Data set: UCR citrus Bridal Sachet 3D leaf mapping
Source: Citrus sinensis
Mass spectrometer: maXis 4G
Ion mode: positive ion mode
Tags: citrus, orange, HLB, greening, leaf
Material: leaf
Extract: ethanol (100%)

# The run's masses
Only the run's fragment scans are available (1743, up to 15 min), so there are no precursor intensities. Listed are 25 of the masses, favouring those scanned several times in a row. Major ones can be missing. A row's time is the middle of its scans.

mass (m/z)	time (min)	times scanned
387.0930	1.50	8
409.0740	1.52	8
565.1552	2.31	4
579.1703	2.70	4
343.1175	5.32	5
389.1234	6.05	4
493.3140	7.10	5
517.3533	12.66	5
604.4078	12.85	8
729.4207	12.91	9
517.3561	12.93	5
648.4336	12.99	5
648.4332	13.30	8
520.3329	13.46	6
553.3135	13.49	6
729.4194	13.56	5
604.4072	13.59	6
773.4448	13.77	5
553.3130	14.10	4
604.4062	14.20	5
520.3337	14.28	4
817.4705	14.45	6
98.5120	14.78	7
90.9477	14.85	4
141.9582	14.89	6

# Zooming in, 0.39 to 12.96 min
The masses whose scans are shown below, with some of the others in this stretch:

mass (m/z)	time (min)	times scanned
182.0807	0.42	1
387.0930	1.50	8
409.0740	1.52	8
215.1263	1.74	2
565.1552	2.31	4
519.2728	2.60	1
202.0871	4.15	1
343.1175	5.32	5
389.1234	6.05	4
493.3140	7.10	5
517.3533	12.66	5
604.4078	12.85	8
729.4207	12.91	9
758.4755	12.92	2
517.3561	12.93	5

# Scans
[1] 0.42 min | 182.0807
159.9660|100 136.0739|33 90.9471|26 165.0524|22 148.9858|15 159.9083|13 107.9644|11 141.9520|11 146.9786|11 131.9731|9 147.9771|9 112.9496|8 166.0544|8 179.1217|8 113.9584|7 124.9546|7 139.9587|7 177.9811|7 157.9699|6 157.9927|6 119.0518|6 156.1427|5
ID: Likely formula C9H11NO3 ([M+H]+, ion C9H12NO3+). Much of the strong signal is not assigned to this ion.

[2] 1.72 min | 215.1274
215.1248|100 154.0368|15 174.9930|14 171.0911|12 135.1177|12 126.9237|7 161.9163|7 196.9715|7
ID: Best ion formula, uncertain: C9H20NaO4+. This ion alone may not settle the call.

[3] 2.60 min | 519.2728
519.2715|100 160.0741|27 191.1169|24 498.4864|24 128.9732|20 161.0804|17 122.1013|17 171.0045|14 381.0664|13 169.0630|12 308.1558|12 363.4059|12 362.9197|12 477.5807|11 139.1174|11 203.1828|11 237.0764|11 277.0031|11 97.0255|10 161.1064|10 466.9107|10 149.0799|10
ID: Best ion formula, uncertain: C27H39N2O8+. A better scan would help confirm this.

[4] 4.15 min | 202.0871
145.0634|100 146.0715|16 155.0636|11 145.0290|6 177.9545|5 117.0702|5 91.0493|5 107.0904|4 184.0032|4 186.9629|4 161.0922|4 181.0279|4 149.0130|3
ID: The ion is C12H12NO2+. A better scan would help confirm this. Estimated probability 0.93.

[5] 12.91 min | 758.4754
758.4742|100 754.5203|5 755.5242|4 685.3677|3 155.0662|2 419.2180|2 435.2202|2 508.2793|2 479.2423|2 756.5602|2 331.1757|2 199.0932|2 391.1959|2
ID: The ion is C32H72NO18+. This ion alone may not settle the call.

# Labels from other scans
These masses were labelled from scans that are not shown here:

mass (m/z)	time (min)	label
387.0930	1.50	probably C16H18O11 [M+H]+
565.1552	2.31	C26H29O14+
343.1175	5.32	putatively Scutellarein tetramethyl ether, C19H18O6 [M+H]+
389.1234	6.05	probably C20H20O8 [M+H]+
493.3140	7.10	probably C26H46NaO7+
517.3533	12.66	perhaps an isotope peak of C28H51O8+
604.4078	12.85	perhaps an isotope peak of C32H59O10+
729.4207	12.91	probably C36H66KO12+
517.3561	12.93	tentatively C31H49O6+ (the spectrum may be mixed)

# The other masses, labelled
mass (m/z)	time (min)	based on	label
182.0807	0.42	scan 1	probably C9H11NO3 [M+H]+ (the spectrum may be mixed)
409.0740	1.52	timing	probably [M+Na]+ of the molecule that gives 387.0930 (C16H18O11)
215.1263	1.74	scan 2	tentatively C9H20NaO4+
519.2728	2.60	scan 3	tentatively C27H39N2O8+
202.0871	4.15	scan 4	probably C12H12NO2+
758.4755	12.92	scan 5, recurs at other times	probably C32H72NO18+ (perhaps background, or a peak's tail)

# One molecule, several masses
- At 1.50 min, 2 masses probably come from one molecule, C16H18O11: 387.0930 [M+H]+ and 409.0740 [M+Na]+.